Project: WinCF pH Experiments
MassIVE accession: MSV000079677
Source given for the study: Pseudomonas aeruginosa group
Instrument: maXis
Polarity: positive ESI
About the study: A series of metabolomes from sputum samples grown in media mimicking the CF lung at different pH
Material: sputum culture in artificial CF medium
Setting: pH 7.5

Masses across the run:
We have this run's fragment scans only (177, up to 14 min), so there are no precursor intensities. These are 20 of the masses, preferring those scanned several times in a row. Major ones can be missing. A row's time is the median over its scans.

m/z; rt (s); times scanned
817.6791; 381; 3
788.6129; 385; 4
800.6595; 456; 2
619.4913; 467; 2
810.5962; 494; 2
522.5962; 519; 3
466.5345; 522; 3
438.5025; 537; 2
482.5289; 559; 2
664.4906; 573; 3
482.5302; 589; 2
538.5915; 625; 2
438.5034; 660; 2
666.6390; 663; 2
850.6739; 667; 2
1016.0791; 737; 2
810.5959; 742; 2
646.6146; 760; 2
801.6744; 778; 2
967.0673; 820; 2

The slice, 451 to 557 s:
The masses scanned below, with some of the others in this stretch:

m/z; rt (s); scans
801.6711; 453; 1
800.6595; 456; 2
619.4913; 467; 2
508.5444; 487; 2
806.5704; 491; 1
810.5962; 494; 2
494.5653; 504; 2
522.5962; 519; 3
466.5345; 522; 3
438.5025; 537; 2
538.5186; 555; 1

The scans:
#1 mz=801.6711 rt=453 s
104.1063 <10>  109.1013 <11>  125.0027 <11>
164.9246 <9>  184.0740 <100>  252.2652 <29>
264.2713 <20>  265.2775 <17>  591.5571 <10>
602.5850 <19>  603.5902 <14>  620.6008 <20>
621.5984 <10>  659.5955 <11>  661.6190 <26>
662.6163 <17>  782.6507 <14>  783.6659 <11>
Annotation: Small ions: 109.1013 C8H13+, 104.1063 C5H14NO+. No confident formula. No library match.

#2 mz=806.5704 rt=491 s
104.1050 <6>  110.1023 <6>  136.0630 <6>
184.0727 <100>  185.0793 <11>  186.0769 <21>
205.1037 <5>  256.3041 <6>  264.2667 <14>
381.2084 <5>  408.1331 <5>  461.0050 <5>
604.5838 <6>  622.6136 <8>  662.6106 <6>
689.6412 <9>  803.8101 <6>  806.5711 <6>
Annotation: Probably PC 38:6, C46H80NO8P, as [M+H]+.
Peaks:
  m/z 604.5838 C43H74N+
  m/z 806.5711 C46H81NO8P+ precursor

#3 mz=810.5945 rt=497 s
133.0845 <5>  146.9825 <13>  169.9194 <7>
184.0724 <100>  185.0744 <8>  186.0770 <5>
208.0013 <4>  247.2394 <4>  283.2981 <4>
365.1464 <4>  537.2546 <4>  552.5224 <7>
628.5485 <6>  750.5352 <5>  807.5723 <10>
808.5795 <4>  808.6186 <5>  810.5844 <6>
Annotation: A weak lead: PC 38:4, C46H84NO8P, [M+H]+. A better scan would help confirm this.

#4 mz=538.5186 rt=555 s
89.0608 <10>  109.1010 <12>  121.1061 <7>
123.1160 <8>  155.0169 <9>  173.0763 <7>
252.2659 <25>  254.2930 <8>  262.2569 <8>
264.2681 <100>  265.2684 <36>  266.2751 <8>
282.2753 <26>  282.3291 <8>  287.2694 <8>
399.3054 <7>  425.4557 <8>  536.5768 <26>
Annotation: Likely formula C34H67NO3 ([M+H]+, ion C34H68NO3+).

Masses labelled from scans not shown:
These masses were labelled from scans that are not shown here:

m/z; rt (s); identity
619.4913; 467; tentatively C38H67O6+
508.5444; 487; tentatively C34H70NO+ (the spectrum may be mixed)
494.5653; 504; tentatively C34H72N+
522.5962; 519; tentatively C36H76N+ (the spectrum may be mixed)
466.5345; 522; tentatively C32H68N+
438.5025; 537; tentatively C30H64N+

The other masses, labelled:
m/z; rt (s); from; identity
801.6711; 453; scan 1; unlabelled
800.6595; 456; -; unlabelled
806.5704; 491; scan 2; likely PC 38:6, C46H80NO8P [M+H]+
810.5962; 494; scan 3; tentatively PC 38:4, C46H84NO8P [M+H]+
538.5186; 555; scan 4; probably C34H67NO3 [M+H]+